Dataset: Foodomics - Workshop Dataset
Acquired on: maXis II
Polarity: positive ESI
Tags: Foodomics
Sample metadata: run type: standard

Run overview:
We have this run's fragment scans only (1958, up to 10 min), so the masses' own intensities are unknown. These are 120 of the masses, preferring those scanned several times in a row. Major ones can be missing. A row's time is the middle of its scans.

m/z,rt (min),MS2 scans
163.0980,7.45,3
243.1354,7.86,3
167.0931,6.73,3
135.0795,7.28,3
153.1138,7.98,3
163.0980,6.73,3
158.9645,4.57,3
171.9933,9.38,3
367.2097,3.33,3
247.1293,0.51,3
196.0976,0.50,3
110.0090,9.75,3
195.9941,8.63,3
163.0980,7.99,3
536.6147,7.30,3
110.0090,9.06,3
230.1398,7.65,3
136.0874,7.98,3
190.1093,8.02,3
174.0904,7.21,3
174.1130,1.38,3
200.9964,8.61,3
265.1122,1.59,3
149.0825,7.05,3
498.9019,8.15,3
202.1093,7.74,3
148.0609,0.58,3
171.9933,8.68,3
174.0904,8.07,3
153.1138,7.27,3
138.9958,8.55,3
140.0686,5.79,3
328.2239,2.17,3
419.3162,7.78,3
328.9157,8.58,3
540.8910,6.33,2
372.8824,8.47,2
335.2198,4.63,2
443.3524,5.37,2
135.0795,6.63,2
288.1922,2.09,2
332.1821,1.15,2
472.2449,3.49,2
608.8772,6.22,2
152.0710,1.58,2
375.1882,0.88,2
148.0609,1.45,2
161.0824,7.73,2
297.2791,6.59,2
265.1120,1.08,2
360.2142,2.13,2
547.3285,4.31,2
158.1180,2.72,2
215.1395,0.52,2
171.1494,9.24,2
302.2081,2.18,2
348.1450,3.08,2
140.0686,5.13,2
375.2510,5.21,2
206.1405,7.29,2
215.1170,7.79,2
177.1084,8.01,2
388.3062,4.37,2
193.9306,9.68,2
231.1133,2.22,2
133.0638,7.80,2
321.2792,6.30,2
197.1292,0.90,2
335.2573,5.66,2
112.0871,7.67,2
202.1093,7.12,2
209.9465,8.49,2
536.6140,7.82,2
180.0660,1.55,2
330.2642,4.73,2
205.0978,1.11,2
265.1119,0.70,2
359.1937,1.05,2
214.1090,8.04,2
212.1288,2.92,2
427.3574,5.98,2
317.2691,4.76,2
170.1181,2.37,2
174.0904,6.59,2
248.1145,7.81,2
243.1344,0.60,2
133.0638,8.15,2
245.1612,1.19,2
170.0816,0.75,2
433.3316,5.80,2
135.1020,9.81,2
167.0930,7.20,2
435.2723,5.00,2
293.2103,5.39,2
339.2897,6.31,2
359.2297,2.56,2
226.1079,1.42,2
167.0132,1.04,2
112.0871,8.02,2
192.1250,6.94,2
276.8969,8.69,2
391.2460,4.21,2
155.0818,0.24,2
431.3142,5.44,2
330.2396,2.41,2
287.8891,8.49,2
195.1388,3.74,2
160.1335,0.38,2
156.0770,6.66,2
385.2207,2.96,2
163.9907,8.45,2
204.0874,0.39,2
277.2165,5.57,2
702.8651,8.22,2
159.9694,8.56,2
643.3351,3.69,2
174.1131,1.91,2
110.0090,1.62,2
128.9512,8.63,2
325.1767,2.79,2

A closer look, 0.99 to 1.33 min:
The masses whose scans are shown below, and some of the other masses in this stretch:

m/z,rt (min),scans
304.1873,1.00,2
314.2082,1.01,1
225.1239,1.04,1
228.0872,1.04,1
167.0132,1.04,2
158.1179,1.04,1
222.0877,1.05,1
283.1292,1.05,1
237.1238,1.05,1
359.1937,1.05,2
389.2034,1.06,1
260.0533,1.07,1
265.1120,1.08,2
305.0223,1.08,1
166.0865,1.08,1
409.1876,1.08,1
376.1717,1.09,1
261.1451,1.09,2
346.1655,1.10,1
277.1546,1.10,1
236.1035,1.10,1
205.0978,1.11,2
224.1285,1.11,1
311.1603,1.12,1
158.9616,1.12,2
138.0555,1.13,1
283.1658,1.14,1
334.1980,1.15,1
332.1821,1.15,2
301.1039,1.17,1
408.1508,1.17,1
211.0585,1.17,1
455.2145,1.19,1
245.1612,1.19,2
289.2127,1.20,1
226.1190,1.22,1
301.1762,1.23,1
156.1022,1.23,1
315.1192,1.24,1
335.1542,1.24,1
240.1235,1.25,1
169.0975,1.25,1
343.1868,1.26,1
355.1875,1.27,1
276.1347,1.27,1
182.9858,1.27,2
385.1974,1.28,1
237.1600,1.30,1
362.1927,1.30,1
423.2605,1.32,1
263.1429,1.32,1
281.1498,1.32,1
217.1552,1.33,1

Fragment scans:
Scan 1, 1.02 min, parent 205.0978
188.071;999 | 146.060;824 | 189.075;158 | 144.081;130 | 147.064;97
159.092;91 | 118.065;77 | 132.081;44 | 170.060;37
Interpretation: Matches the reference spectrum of Tryptophan. Formula C11H12N2O2, ion [M+H]+, structure NC(Cc1c[nH]c2ccccc12)C(=O)O. The isomer O=C(O)CNCc1c[nH]c2ccccc12 fits about as well. Belongs to Organoheterocyclic compounds / Indoles and derivatives.
Peak assignments:
- 118.065 C8H8N+
- 132.081 C9H10N+
- 144.081 C10H10N+
- 146.060 C9H8NO+
- 159.092 C10H11N2+
- 170.060 C11H8NO+
- 188.071 C11H10NO2+

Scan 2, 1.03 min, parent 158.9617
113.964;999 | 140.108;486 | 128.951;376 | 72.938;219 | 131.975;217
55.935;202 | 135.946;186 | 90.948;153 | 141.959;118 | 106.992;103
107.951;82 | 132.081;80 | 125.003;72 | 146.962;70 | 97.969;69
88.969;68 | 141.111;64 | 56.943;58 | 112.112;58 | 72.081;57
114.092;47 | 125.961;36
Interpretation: Likely salt cluster ion.

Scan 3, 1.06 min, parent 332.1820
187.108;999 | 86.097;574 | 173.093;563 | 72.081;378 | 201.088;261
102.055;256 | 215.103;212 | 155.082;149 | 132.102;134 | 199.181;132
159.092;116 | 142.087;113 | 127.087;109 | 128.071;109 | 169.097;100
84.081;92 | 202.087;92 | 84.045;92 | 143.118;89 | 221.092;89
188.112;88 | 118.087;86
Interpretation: Ion C14H26N3O6+, likely [M+H]+ of C14H25N3O6; structure open.
Ranked candidates for C14H25N3O6 [M+H]+:
- Asp-Val-Val, CC(C)C(NC(=O)C(NC(=O)C(N)CC(=O)O)C(C)C)C(=O)O (0.14)
- none of these (0.86)
Peak assignments:
- 72.081 C4H10N+
- 84.045 C4H6NO+
- 84.081 C5H10N+
- 86.097 C5H12N+
- 102.055 C4H8NO2+
- 118.087 C5H12NO2+
- 127.087 C6H11N2O+
- 128.071 C6H10NO2+
- 132.102 C6H14NO2+
- 142.087 C7H12NO2+
- 143.118 C7H15N2O+
- 155.082 C7H11N2O2+
- 159.092 C10H11N2+
- 169.097 C8H13N2O2+
- 173.093 C7H13N2O3+
- 187.108 C8H15N2O3+
- 199.181 C11H23N2O+
- 201.088 C8H13N2O4+
- 202.087 C12H12NO2+
- 215.103 C9H15N2O4+
- 221.092 C11H13N2O3+

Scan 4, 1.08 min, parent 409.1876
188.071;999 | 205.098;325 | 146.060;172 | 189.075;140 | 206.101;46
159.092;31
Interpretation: Elutes with scan 1, and the two masses fit one molecule, C11H12N2O2, as [M+H]+ there and [2M+H]+ here. That would make the ion C22H25N4O4+.
Peak assignments:
- 146.060 C9H8NO+
- 188.071 C11H10NO2+
- 205.098 C11H13N2O2+

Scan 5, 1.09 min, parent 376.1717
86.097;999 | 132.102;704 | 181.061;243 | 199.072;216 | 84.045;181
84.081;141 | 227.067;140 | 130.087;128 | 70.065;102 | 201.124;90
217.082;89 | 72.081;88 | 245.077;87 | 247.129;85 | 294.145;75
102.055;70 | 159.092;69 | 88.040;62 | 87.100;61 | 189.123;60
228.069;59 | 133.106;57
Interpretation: Ion C15H26N3O8+, likely [M+H]+ of C15H25N3O8; structure open. Class: Polypeptides.
Ranked candidates for C15H25N3O8 [M+H]+:
- Glu-Asp-Ile, CCC(C)C(NC(=O)C(CC(=O)O)NC(=O)C(N)CCC(=O)O)C(=O)O (0.06)
- Glu-Asp-Leu, CC(C)CC(NC(=O)C(CC(=O)O)NC(=O)C(N)CCC(=O)O)C(=O)O (0.04)
- none of these (0.90)
Peak assignments:
- 70.065 C4H8N+
- 72.081 C4H10N+
- 84.045 C4H6NO+
- 84.081 C5H10N+
- 86.097 C5H12N+
- 88.040 C3H6NO2+
- 102.055 C4H8NO2+
- 130.087 C6H12NO2+
- 132.102 C6H14NO2+
- 159.092 C10H11N2+
- 181.061 C8H9N2O3+
- 189.123 C8H17N2O3+
- 199.072 C8H11N2O4+
- 201.124 C9H17N2O3+
- 217.082 C8H13N2O5+
- 227.067 C9H11N2O5+
- 245.077 C9H13N2O6+
- 247.129 C10H19N2O5+
- 294.145 C14H20N3O4+

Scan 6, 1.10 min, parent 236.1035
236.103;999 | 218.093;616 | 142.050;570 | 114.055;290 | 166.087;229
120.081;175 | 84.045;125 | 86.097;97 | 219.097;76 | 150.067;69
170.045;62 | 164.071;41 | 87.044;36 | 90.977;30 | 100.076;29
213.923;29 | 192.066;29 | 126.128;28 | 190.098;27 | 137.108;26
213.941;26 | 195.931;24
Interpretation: Ion C11H14N3O3+, likely [M+H]+ of C11H13N3O3; structure open.
Ranked candidates for C11H13N3O3 [M+H]+:
- 4-[(2-oxo-1,3-dihydrobenzimidazol-5-yl)amino]butanoic acid, O=C(O)CCCNc1ccc2[nH]c(=O)[nH]c2c1 (0.17)
- none of these (0.83)
Peak assignments:
- 84.045 C4H6NO+
- 87.044 C4H7O2+
- 100.076 C5H10NO+
- 114.055 C5H8NO2+
- 120.081 C8H10N+
- 137.108 C8H13N2+
- 142.050 C6H8NO3+
- 150.067 C7H8N3O+
- 164.071 C9H10NO2+
- 166.087 C9H12NO2+
- 190.098 C10H12N3O+
- 192.066 C10H10NO3+
- 218.093 C11H12N3O2+
- 236.103 precursor

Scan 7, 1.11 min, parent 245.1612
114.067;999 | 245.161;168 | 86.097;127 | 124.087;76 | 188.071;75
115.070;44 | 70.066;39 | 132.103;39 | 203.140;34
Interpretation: Ion C10H21N4O3+, likely [M+H]+ of C10H20N4O3; structure open. Class: Carboxylic acids and derivatives.
Ranked candidates for C10H20N4O3 [M+H]+:
- CCC(C)C(NC(=O)CN(C)C(=N)N)C(=O)O (0.06)
- CC(C)CC(NC(=O)CN(C)C(=N)N)C(=O)O (0.06)
- none of these (0.88)
Peak assignments:
- 86.097 C5H12N+
- 114.067 C4H8N3O+
- 124.087 C6H10N3+
- 245.161 precursor

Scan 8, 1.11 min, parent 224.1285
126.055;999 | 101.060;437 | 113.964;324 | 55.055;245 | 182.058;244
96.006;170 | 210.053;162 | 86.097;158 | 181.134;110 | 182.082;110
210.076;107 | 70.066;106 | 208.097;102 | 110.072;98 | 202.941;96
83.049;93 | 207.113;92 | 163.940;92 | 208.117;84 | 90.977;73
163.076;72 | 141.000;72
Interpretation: Ion formula C12H18NO3+; adduct and structure open.
Peak assignments:
- 55.055 C4H7+
- 70.066 C4H8N+
- 83.049 C5H7O+
- 86.097 C5H12N+
- 101.060 C5H9O2+
- 126.055 C6H8NO2+
- 163.076 C10H11O2+
- 182.082 C9H12NO3+
- 208.097 C11H14NO3+

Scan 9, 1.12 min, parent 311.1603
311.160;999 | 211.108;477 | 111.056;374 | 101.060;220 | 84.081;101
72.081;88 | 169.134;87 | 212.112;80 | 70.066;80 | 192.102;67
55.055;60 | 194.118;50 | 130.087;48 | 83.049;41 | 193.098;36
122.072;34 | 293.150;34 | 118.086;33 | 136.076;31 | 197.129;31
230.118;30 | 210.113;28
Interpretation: Formula only (level 4): C15H22N2O5, [M+H]+.
Peak assignments:
- 55.055 C4H7+
- 70.066 C4H8N+
- 72.081 C4H10N+
- 83.049 C5H7O+
- 84.081 C5H10N+
- 101.060 C5H9O2+
- 111.056 C5H7N2O+
- 118.086 C5H12NO2+
- 130.087 C6H12NO2+
- 136.076 C8H10NO+
- 169.134 C9H17N2O+
- 192.102 C11H14NO2+
- 193.098 C10H13N2O2+
- 194.118 C11H16NO2+
- 197.129 C10H17N2O2+
- 210.113 C11H16NO3+
- 211.108 C10H15N2O3+
- 230.118 C14H16NO2+
- 293.150 C15H21N2O4+
- 311.160 precursor

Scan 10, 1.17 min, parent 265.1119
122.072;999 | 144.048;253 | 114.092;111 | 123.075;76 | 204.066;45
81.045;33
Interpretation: Ion formula C12H17N4OS+; adduct and structure open. Class: Diazines.
Peak assignments:
- 114.092 C6H12NO+
- 122.072 C6H8N3+
- 144.048 C6H10NOS+

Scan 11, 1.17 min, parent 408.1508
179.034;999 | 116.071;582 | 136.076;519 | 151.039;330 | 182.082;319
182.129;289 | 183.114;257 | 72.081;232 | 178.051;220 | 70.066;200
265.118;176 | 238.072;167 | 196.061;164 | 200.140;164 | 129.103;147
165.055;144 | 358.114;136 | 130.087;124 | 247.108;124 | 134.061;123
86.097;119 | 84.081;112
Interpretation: Ion C16H26NO11+, likely [M+H]+ of C16H25NO11; structure open. Class: Organooxygen compounds.
Ranked candidates for C16H25NO11 [M+H]+:
- COC1(C(=O)O)CC(O)C(NC(C)=O)C(C(OC(C)=O)C(O)COC(C)=O)O1 (in silico) (0.06)
- COC1(C(=O)O)CC(OC(C)=O)C(NC(C)=O)C(C(O)C(O)COC(C)=O)O1 (0.03)
- COC(COC(C)=O)C(OC(C)=O)C1OC(O)(C(=O)O)CC(O)C1NC(C)=O (in silico) (0.03)
- none of these (0.88)
Peak assignments:
- 70.066 C4H8N+
- 72.081 C4H10N+
- 84.081 C5H10N+
- 86.097 C5H12N+
- 116.071 C5H10NO2+
- 130.087 C6H12NO2+
- 134.061 C8H8NO+
- 136.076 C8H10NO+
- 151.039 C8H7O3+
- 165.055 C9H9O3+
- 178.051 C9H8NO3+
- 179.034 C9H7O4+
- 182.082 C9H12NO3+
- 196.061 C9H10NO4+
- 358.114 C15H20NO9+

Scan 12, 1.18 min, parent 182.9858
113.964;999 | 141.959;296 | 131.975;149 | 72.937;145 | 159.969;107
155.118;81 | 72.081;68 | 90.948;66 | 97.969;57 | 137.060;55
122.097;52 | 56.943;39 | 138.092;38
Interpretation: Likely inorganic or metal-containing ion.

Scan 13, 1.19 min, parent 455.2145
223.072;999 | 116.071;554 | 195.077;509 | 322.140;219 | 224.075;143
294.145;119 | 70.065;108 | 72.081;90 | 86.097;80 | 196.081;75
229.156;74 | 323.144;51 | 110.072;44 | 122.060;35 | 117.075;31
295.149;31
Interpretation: Best ion formula, uncertain: C20H31N4O8+. This spectrum alone may not be enough to confirm it.
Peak assignments:
- 70.065 C4H8N+
- 72.081 C4H10N+
- 86.097 C5H12N+
- 110.072 C5H8N3+
- 116.071 C5H10NO2+
- 195.077 C9H11N2O3+
- 223.072 C10H11N2O4+
- 229.156 C11H21N2O3+
- 294.145 C14H20N3O4+
- 322.140 C15H20N3O5+

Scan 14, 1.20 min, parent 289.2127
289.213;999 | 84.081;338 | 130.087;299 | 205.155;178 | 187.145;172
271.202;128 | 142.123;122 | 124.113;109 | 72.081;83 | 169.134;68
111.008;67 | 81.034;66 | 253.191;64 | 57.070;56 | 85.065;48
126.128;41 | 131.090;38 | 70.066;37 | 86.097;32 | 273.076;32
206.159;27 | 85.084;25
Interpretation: Ion C14H29N2O4+, likely [M+H]+ of C14H28N2O4; structure open.
Peak assignments:
- 57.070 C4H9+
- 70.066 C4H8N+
- 72.081 C4H10N+
- 81.034 C5H5O+
- 84.081 C5H10N+
- 85.065 C5H9O+
- 86.097 C5H12N+
- 111.008 C5H3O3+
- 124.113 C8H14N+
- 126.128 C8H16N+
- 130.087 C6H12NO2+
- 142.123 C8H16NO+
- 169.134 C9H17N2O+
- 187.145 C9H19N2O2+
- 205.155 C9H21N2O3+
- 253.191 C14H25N2O2+
- 271.202 C14H27N2O3+
- 289.213 precursor

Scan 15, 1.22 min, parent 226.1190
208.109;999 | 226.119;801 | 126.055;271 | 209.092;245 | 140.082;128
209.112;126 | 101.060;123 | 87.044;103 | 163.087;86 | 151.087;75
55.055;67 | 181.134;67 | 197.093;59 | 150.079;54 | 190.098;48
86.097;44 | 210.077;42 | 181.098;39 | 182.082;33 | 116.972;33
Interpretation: Ion C10H16N3O3+, likely [M+H]+ of C10H15N3O3; structure open.
Peak assignments:
- 55.055 C4H7+
- 86.097 C5H12N+
- 87.044 C4H7O2+
- 101.060 C5H9O2+
- 126.055 C6H8NO2+
- 140.082 C6H10N3O+
- 151.087 C8H11N2O+
- 163.087 C9H11N2O+
- 190.098 C10H12N3O+
- 197.093 C9H13N2O3+
- 208.109 C10H14N3O2+
- 209.092 C10H13N2O3+
- 226.119 precursor

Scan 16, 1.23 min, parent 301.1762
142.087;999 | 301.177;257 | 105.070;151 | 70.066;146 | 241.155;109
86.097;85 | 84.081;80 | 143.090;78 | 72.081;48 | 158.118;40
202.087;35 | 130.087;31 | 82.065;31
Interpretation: Ion C14H25N2O5+, likely [M+H]+ of C14H24N2O5; structure open. Class: Carboxylic acids and derivatives.
Peak assignments:
- 70.066 C4H8N+
- 72.081 C4H10N+
- 84.081 C5H10N+
- 86.097 C5H12N+
- 105.070 C8H9+
- 142.087 C7H12NO2+
- 241.155 C12H21N2O3+
- 301.177 precursor

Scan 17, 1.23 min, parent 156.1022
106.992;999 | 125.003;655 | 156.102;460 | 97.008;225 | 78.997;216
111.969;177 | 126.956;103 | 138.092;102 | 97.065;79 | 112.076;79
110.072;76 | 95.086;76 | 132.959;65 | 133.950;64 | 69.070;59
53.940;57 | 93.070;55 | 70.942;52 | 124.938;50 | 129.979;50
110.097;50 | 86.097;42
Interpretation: Ion formula C8H14NO2+; adduct and structure open. Another ion of the same compound would help confirm this. Some main peaks are unassigned, so the spectrum may be mixed.

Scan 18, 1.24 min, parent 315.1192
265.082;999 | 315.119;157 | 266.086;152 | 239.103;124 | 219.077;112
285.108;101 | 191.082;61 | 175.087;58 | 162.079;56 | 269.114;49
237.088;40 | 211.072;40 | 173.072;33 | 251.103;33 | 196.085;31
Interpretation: Ion C13H19N2O7+, likely [M+H]+ of C13H18N2O7; structure open. Class: Carboxylic acids and derivatives.
Ranked candidates for C13H18N2O7 [M+H]+:
- COC1=C(NC(CO)C(=O)O)C=C(CO)CC1=NCC(=O)O (in silico) (0.11)
- none of these (0.89)
Peak assignments:
- 175.087 C10H11N2O+
- 191.082 C10H11N2O2+
- 219.077 C11H11N2O3+
- 237.088 C11H13N2O4+
- 239.103 C11H15N2O4+
- 265.082 C12H13N2O5+
- 269.114 C12H17N2O5+
- 285.108 C12H17N2O6+
- 315.119 precursor

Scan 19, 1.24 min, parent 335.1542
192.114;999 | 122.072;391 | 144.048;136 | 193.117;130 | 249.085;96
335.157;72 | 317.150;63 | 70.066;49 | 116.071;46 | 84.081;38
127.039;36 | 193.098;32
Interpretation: Ion C16H23N4O2S+, likely [M]+ of C16H23N4O2S; structure open. Class: Diazines.
Ranked candidates for C16H23N4O2S [M]+:
- CCCC(=O)Nc1nc(C)ncc1C[n+]1csc(CCO)c1C (in silico) (0.08)
- CCCC(=O)OCCc1sc[n+](Cc2cnc(C)nc2N)c1C (in silico) (0.08)
- none of these (0.84)
Peak assignments:
- 70.066 C4H8N+
- 116.071 C5H10NO2+
- 122.072 C6H8N3+
- 144.048 C6H10NOS+
- 192.114 C10H14N3O+
- 335.157 precursor

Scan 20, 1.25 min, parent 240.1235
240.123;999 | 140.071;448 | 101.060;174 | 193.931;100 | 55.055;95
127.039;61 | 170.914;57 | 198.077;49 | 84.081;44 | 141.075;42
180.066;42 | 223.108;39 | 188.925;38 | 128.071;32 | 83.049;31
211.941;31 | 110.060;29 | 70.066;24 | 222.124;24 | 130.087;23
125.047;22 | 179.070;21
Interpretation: Best ion formula, uncertain: C12H18NO4+.
Peak assignments:
- 55.055 C4H7+
- 70.066 C4H8N+
- 83.049 C5H7O+
- 84.081 C5H10N+
- 101.060 C5H9O2+
- 110.060 C6H8NO+
- 127.039 C6H7O3+
- 128.071 C6H10NO2+
- 130.087 C6H12NO2+
- 140.071 C7H10NO2+
- 179.070 C10H11O3+
- 180.066 C9H10NO3+
- 198.077 C9H12NO4+
- 240.123 precursor

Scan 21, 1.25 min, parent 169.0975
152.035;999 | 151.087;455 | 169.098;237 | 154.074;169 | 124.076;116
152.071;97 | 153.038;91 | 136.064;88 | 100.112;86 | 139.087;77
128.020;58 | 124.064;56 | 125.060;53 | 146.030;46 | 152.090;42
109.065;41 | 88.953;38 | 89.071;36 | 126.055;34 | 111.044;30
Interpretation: Ion formula C8H13N2O2+; adduct and structure open. Some main peaks are unassigned, so the spectrum may be mixed.

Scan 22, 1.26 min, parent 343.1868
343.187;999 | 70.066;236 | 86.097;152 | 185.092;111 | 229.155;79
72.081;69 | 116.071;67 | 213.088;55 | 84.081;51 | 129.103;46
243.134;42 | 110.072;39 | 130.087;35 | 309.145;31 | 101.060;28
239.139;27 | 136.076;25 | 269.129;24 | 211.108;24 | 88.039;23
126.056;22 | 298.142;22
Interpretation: Best ion formula, uncertain: C16H27N2O6+.
Peak assignments:
- 70.066 C4H8N+
- 72.081 C4H10N+
- 84.081 C5H10N+
- 86.097 C5H12N+
- 88.039 C3H6NO2+
- 101.060 C5H9O2+
- 116.071 C5H10NO2+
- 126.056 C6H8NO2+
- 129.103 C6H13N2O+
- 130.087 C6H12NO2+
- 136.076 C8H10NO+
- 185.092 C8H13N2O3+
- 211.108 C10H15N2O3+
- 213.088 C9H13N2O4+
- 229.155 C11H21N2O3+
- 239.139 C12H19N2O3+
- 243.134 C11H19N2O4+
- 309.145 C15H21N2O5+
- 343.187 precursor

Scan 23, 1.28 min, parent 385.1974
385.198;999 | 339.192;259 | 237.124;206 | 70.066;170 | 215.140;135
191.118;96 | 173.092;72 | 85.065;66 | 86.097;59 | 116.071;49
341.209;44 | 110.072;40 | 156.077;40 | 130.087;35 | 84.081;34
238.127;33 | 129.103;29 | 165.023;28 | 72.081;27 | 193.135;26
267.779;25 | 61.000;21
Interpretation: C18H29N2O7+ fits the precursor's mass; [M+H]+ of C18H28N2O7. Structure not assigned.
Peak assignments:
- 70.066 C4H8N+
- 72.081 C4H10N+
- 84.081 C5H10N+
- 85.065 C5H9O+
- 86.097 C5H12N+
- 116.071 C5H10NO2+
- 129.103 C6H13N2O+
- 130.087 C6H12NO2+
- 173.092 C7H13N2O3+
- 191.118 C11H15N2O+
- 193.135 C11H17N2O+
- 215.140 C10H19N2O3+
- 237.124 C12H17N2O3+
- 339.192 C17H27N2O5+
- 341.209 C17H29N2O5+
- 385.198 precursor

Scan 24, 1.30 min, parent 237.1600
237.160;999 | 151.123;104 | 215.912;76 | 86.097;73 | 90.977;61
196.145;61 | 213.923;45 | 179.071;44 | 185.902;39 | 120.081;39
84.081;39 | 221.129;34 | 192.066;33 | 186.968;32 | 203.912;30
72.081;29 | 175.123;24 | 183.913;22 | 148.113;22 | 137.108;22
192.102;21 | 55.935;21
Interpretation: Best ion formula, uncertain: C13H21N2O2+. This spectrum alone may not be enough to confirm it.

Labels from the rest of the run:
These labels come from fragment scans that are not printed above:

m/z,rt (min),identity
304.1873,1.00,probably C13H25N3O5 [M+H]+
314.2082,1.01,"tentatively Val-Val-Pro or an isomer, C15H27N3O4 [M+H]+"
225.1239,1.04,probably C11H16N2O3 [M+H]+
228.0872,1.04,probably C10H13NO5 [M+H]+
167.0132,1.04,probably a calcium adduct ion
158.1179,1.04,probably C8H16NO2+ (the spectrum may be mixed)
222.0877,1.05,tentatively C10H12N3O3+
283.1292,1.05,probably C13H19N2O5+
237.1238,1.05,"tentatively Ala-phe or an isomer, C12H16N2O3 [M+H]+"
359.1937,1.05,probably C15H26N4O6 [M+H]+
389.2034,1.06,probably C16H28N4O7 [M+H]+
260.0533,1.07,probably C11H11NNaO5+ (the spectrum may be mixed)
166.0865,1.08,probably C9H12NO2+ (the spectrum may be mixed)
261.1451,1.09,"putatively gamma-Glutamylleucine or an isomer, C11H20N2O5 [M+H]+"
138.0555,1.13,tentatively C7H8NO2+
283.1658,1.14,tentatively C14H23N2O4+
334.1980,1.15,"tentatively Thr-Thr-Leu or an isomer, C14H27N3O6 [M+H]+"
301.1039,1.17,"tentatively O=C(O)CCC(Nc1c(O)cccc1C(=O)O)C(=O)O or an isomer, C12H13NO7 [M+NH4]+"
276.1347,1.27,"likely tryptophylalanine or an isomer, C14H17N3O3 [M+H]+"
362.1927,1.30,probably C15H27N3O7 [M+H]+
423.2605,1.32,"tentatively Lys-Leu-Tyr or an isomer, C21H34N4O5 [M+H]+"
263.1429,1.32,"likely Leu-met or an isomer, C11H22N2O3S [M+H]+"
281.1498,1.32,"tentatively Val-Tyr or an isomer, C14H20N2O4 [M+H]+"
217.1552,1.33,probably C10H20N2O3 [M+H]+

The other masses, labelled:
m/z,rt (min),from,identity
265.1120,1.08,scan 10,C12H17N4OS+
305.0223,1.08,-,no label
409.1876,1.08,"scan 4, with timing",probably [2M+H]+ of the molecule that gives 205.0978 (putatively Tryptophan or an isomer)
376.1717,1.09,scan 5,probably C15H25N3O8 [M+H]+
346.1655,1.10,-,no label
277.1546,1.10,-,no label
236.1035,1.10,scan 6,probably C11H13N3O3 [M+H]+
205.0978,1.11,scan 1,"putatively Tryptophan or an isomer, C11H12N2O2 [M+H]+"
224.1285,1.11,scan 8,C12H18NO3+
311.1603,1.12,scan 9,probably C15H22N2O5 [M+H]+
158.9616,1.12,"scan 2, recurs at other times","probably a salt cluster ion (perhaps background, or a peak's tail)"
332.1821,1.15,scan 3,probably C14H25N3O6 [M+H]+
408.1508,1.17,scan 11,probably C16H25NO11 [M+H]+
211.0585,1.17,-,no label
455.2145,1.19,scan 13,tentatively C20H31N4O8+
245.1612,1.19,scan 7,probably C10H20N4O3 [M+H]+
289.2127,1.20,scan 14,probably C14H28N2O4 [M+H]+
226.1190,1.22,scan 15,probably C10H15N3O3 [M+H]+
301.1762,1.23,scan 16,probably C14H24N2O5 [M+H]+
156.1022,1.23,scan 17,probably C8H14NO2+ (the spectrum may be mixed)
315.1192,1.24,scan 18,probably C13H18N2O7 [M+H]+
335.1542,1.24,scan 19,probably C16H23N4O2S [M]+
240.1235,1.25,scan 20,tentatively C12H18NO4+
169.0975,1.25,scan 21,probably C8H13N2O2+ (the spectrum may be mixed)
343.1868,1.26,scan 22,tentatively C16H27N2O6+
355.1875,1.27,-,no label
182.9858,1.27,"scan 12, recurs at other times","probably an inorganic or metal-containing ion (perhaps background, or a peak's tail)"
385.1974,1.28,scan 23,probably C18H28N2O7 [M+H]+
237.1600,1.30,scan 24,tentatively C13H21N2O2+

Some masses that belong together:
- At 1.11 min, 2 masses probably come from one molecule, putatively Tryptophan or an isomer (C11H12N2O2): 205.0978 [M+H]+ and 409.1876 [2M+H]+.